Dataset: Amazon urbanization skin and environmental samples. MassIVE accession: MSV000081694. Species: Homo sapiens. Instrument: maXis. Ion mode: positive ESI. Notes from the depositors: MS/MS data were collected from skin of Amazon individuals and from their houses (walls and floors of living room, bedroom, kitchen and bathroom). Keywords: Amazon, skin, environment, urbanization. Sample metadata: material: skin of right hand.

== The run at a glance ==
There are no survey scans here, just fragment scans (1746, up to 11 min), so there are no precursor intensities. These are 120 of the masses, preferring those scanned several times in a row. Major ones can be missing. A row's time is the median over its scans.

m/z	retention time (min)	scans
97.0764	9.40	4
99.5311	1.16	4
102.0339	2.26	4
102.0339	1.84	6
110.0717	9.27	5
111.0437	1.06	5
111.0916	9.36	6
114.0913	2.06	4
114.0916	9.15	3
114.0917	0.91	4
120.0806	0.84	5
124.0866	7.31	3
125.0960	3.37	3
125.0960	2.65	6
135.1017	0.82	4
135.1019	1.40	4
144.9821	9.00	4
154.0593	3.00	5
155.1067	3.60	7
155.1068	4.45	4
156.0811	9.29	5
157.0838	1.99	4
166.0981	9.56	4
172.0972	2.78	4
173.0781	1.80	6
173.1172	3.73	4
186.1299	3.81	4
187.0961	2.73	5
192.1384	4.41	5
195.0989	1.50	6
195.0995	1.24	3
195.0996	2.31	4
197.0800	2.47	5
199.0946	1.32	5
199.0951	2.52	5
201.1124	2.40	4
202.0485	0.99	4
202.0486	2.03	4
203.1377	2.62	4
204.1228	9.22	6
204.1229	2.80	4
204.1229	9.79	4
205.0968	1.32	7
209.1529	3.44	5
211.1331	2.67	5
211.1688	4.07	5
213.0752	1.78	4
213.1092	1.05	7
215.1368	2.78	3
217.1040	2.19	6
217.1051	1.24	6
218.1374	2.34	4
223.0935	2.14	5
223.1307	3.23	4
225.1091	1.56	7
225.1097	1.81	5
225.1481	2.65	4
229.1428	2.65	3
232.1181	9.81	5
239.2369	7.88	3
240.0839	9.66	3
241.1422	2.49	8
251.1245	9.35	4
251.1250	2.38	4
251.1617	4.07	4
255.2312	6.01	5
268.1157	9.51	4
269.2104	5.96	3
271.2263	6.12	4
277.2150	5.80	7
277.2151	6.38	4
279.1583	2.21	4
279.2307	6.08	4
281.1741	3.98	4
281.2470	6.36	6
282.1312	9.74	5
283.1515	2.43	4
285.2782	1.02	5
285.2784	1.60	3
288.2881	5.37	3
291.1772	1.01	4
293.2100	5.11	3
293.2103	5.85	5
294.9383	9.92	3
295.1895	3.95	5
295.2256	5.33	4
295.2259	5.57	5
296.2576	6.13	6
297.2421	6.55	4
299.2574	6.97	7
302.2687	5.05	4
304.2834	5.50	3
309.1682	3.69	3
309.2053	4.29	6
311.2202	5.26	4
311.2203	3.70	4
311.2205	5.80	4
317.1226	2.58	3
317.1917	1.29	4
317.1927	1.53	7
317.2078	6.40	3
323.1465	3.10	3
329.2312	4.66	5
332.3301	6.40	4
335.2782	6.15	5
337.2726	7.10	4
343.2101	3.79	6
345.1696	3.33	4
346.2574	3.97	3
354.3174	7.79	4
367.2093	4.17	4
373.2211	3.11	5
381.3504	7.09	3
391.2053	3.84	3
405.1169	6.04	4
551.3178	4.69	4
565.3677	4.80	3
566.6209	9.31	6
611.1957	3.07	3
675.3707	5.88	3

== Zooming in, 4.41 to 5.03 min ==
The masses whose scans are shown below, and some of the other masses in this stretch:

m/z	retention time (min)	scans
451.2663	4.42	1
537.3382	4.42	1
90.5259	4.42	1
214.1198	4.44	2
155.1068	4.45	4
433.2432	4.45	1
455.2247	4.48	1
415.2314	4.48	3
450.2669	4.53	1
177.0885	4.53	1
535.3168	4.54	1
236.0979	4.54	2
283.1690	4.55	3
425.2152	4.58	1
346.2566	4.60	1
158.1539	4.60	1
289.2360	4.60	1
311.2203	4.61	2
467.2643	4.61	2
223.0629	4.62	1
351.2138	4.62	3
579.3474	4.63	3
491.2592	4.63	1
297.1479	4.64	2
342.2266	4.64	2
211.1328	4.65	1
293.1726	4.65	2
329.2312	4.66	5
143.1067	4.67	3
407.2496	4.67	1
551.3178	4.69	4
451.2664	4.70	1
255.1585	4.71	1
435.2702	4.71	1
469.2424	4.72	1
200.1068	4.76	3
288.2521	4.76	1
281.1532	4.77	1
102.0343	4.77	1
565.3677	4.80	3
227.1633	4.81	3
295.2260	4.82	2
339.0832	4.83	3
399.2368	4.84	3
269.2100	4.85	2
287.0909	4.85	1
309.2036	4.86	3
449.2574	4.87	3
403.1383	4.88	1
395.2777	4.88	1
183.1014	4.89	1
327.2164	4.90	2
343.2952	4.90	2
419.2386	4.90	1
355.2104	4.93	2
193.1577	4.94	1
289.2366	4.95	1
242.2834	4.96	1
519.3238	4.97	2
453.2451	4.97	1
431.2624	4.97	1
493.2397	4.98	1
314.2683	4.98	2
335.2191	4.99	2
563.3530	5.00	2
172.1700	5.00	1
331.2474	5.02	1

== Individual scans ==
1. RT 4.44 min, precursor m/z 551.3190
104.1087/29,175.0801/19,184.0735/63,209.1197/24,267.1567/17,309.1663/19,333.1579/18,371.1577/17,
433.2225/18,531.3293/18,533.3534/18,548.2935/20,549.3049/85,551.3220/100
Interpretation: Formula: undetermined. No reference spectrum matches.

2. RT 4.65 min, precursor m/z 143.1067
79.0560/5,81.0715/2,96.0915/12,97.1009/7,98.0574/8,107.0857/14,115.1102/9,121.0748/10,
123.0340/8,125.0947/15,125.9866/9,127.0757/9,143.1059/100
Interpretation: C8H15O2+; most likely C8H14O2 as [M+H]+. No structure assigned.

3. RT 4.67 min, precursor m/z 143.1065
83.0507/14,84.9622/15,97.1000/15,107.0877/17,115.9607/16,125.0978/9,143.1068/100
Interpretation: Ion formula C8H15O2+; adduct and structure open. This scan alone may not settle the call.

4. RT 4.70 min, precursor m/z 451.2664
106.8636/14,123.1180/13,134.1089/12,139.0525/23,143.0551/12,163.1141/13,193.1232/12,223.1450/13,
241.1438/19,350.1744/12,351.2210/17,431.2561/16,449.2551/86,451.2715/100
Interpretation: Small ions: 123.1180 C9H15+. Formula: undetermined. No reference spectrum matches.

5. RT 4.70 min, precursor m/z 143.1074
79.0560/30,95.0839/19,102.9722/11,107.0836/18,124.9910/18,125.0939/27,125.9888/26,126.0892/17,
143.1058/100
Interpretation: Best ion formula, uncertain: C8H15O2+.

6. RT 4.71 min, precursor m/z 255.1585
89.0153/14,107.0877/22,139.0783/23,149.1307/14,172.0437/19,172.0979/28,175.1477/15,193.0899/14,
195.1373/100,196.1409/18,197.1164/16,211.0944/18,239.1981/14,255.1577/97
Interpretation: Best ion formula, uncertain: C14H23O4+. This scan alone may not settle the call. Much of the strong signal is not assigned to this ion.

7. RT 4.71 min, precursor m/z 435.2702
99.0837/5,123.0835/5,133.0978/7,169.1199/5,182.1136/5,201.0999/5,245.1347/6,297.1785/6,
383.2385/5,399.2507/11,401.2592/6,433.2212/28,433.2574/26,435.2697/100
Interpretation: Precursor loses 2 H2O to 399.2507. Formula: undetermined. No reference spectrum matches.

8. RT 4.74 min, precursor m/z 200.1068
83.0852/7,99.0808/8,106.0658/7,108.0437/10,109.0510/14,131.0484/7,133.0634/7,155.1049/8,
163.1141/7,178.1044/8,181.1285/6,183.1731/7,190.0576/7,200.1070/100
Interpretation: C13H14NO+; most likely C13H13NO as [M+H]+. No structure assigned.

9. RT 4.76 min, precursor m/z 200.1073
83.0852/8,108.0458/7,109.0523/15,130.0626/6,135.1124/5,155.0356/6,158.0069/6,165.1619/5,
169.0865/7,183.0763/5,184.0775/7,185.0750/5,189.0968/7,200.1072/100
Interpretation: C13H14NO+; most likely C13H13NO as [M+H]+. No structure assigned.

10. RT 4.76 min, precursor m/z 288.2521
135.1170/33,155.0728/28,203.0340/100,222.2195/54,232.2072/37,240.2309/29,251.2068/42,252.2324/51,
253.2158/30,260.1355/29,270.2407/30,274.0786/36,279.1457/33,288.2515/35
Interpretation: Precursor loses H2O to 270.2407, H2O + NH3 to 253.2158. Formula: undetermined. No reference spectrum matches.

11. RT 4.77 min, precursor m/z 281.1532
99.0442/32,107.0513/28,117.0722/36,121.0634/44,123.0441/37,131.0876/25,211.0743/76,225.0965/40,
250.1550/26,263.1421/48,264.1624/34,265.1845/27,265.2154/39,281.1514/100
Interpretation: Best ion formula, uncertain: C19H21O2+. Much of the strong signal is not assigned to this ion.

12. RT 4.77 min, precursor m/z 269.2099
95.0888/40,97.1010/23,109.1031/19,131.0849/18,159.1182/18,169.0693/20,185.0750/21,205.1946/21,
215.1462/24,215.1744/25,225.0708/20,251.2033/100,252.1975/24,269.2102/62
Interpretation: Best ion formula, uncertain: C16H29O3+. This scan alone may not settle the call. Much of the strong signal is not assigned to this ion.

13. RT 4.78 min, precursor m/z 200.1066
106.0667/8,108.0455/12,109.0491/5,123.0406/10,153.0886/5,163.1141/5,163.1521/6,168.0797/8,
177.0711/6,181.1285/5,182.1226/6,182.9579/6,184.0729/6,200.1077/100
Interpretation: Precursor loses CH4O to 168.0797. Small ions: 108.0455 C6H6NO+. Formula: undetermined. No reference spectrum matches.

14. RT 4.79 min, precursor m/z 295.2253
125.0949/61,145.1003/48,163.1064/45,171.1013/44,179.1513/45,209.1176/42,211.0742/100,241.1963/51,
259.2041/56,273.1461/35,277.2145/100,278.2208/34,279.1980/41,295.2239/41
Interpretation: Ion formula C18H31O3+; adduct and structure open. This scan alone may not settle the call.

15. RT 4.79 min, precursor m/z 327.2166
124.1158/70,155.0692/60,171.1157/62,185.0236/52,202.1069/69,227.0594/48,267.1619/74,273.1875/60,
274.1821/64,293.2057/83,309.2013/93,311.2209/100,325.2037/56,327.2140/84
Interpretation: Best ion formula, uncertain: C18H31O5+. Much of the strong signal is not assigned to this ion.

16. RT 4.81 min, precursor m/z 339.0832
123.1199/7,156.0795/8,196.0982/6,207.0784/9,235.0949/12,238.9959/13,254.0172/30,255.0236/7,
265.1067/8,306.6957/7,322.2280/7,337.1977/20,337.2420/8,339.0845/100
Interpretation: Tentatively Byakangelicol, COc1c2ccoc2c(OCC2OC2(C)C)c2oc(=O)ccc12 (C17H16O6, [M+Na]+).

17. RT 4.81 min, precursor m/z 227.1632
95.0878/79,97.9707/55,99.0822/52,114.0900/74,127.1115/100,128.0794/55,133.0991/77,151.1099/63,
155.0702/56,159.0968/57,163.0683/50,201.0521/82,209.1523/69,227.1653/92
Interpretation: Best ion formula, uncertain: C13H23O3+. Much of the strong signal is not assigned to this ion.

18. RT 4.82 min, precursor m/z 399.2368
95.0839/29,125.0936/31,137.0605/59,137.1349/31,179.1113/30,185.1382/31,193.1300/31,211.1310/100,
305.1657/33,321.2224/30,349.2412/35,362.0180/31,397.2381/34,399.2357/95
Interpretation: Best ion formula, uncertain: C21H35O7+. This scan alone may not settle the call. Much of the strong signal is not assigned to this ion.

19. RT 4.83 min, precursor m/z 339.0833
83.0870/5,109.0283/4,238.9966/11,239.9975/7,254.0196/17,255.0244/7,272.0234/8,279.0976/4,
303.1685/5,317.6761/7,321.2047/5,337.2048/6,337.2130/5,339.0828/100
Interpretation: Tentatively Byakangelicol, COc1c2ccoc2c(OCC2OC2(C)C)c2oc(=O)ccc12 (C17H16O6, [M+Na]+).

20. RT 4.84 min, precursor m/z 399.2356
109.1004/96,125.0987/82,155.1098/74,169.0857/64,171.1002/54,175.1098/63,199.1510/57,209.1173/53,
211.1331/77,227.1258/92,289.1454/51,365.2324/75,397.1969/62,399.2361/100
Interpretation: Best ion formula, uncertain: C21H35O7+. This scan alone may not settle the call. Much of the strong signal is not assigned to this ion.

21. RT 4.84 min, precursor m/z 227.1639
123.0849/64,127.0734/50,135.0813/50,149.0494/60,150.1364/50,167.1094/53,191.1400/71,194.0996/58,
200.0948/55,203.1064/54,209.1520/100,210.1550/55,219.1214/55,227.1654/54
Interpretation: Best ion formula, uncertain: C13H23O3+. Much of the strong signal is not assigned to this ion.

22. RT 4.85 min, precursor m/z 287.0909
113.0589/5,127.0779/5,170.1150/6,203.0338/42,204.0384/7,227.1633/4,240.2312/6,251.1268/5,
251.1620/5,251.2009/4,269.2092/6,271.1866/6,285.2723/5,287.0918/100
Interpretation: Formula candidates: C16H15O5+ 0.09. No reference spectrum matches.

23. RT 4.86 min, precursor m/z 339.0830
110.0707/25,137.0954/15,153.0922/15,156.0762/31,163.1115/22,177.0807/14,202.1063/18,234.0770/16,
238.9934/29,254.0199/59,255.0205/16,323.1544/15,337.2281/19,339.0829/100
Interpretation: Best ion formula, uncertain: C17H16NaO6+.

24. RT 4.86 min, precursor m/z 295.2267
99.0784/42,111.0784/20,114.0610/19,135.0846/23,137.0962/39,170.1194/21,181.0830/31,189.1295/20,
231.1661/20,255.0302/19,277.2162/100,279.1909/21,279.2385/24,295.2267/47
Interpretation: Ion formula C18H31O3+; adduct and structure open. Much of the strong signal is not assigned to this ion.

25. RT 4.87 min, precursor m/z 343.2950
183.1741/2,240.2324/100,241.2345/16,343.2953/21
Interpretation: Ion formula C19H39N2O3+; adduct and structure open.
Peak assignments: 343.2953: precursor; 240.2324: C15H30NO+

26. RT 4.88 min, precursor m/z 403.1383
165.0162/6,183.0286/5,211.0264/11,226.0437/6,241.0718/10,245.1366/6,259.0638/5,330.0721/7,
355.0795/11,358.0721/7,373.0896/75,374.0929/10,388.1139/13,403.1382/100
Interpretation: [M+H]+ of C21H22O8; a weak lead is Nobiletin, COc1ccc(-c2cc(=O)c3c(OC)c(OC)c(OC)c(OC)c3o2)cc1OC or something close to it.
Peak assignments: 403.1382: precursor; 388.1139: C20H20O8+•; 373.0896: C19H17O8+ (loss of C2H6); 355.0795: C19H15O7+; 241.0718: C11H13O6+; 183.0286: C8H7O5+
Candidates for C21H22O8 [M+H]+, with the chance of each: 24% Nobiletin, COc1ccc(-c2cc(=O)c3c(OC)c(OC)c(OC)c(OC)c3o2)cc1OC; 11% COc1ccc(OC)c(-c2cc(=O)c3c(OC)c(OC)c(OC)c(OC)c3o2)c1; 65% something else

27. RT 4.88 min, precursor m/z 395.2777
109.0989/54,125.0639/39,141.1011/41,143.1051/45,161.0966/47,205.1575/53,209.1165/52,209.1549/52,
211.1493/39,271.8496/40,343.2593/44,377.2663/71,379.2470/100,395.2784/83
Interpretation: Best ion formula, uncertain: C23H39O5+. This scan alone may not settle the call.

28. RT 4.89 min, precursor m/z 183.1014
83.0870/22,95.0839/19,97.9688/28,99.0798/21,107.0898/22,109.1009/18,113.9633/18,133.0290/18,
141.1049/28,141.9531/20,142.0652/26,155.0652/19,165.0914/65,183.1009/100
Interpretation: C10H15O3+; most likely C10H14O3 as [M+H]+. No structure assigned. Much of the strong signal is not assigned to this ion.

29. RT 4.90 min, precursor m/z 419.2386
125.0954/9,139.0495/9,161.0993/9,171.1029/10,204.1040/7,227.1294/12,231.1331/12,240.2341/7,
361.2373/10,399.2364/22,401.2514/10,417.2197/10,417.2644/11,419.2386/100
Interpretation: Formula: undetermined. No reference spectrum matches.

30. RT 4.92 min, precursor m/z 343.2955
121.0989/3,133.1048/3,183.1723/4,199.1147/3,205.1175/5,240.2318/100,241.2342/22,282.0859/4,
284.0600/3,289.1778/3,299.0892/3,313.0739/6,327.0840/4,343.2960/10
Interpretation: Ion formula C19H39N2O3+; adduct and structure open. Likely class: Carboxylic acids and derivatives. This scan alone may not settle the call.
Peak assignments: 343.2960: precursor; 240.2318: C15H30NO+

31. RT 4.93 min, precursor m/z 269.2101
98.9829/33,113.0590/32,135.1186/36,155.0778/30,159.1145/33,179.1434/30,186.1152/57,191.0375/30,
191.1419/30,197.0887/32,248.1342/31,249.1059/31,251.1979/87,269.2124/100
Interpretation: Best ion formula, uncertain: C16H29O3+. This scan alone may not settle the call. Much of the strong signal is not assigned to this ion.

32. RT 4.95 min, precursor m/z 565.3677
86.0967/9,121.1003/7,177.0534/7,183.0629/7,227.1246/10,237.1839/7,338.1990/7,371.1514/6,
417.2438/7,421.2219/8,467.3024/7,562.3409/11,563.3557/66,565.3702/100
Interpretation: Small ions: 86.0967 C5H12N+. Formula: undetermined. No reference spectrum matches.

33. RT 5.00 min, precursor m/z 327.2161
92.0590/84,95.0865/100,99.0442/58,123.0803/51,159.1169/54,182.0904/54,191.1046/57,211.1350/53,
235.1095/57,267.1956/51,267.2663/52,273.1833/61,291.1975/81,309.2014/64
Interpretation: Best ion formula, uncertain: C18H31O5+. Much of the strong signal is not assigned to this ion.

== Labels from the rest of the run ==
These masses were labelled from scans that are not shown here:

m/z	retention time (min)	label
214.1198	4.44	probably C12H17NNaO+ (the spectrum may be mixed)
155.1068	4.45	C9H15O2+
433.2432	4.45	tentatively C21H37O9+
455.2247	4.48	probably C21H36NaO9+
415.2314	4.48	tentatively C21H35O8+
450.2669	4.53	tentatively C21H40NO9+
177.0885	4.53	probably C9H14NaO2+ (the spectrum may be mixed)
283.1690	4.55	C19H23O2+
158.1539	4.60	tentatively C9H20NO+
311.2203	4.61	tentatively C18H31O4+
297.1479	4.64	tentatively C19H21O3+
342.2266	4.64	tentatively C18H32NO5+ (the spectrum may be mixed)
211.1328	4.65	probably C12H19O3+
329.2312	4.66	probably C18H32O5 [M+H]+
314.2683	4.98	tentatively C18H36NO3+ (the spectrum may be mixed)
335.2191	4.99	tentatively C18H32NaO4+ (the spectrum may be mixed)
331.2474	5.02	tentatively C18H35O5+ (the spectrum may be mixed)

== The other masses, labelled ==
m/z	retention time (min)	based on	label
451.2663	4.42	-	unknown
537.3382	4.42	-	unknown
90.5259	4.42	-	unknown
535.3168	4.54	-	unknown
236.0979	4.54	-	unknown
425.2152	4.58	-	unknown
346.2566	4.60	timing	probably [M+NH4]+ of the molecule that gives 329.2312 (C18H32O5)
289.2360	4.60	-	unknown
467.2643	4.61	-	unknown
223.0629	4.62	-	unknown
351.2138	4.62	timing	probably [M+Na]+ of the molecule that gives 329.2312 (C18H32O5)
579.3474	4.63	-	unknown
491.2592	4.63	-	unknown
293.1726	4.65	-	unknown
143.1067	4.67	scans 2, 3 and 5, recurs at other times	probably C8H14O2 [M+H]+ (perhaps background, or a peak's tail)
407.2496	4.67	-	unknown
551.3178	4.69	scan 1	unknown
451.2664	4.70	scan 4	unknown
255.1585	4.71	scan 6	tentatively C14H23O4+ (the spectrum may be mixed)
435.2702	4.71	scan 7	unknown
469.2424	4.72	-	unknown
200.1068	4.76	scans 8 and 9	probably C13H13NO [M+H]+
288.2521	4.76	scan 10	unknown
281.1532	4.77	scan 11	tentatively C19H21O2+ (the spectrum may be mixed)
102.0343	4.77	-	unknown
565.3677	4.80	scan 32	unknown
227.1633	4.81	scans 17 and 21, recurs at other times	tentatively C13H23O3+ (the spectrum may be mixed) (perhaps background, or a peak's tail)
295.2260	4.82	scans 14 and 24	probably C18H31O3+
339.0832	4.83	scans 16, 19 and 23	tentatively Byakangelicol, C17H16O6 [M+Na]+
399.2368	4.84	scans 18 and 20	tentatively C21H35O7+ (the spectrum may be mixed)
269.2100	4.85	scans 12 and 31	tentatively C16H29O3+ (the spectrum may be mixed)
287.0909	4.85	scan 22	unknown
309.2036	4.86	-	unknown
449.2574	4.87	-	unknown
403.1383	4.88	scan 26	tentatively Nobiletin or an isomer, C21H22O8 [M+H]+
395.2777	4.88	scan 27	tentatively C23H39O5+
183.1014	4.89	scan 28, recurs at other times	probably C10H14O3 [M+H]+ (the spectrum may be mixed) (perhaps background, or a peak's tail)
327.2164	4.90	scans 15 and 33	tentatively C18H31O5+ (the spectrum may be mixed)
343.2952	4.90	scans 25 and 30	C19H39N2O3+
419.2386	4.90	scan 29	unknown
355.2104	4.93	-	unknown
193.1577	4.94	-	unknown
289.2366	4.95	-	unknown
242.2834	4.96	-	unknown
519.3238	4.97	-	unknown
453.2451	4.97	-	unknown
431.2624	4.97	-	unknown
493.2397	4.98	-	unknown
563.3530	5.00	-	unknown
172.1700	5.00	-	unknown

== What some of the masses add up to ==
- At 4.66 min, 3 masses probably come from one molecule, C18H32O5: 329.2312 [M+H]+, 351.2138 [M+Na]+ and 346.2566 [M+NH4]+.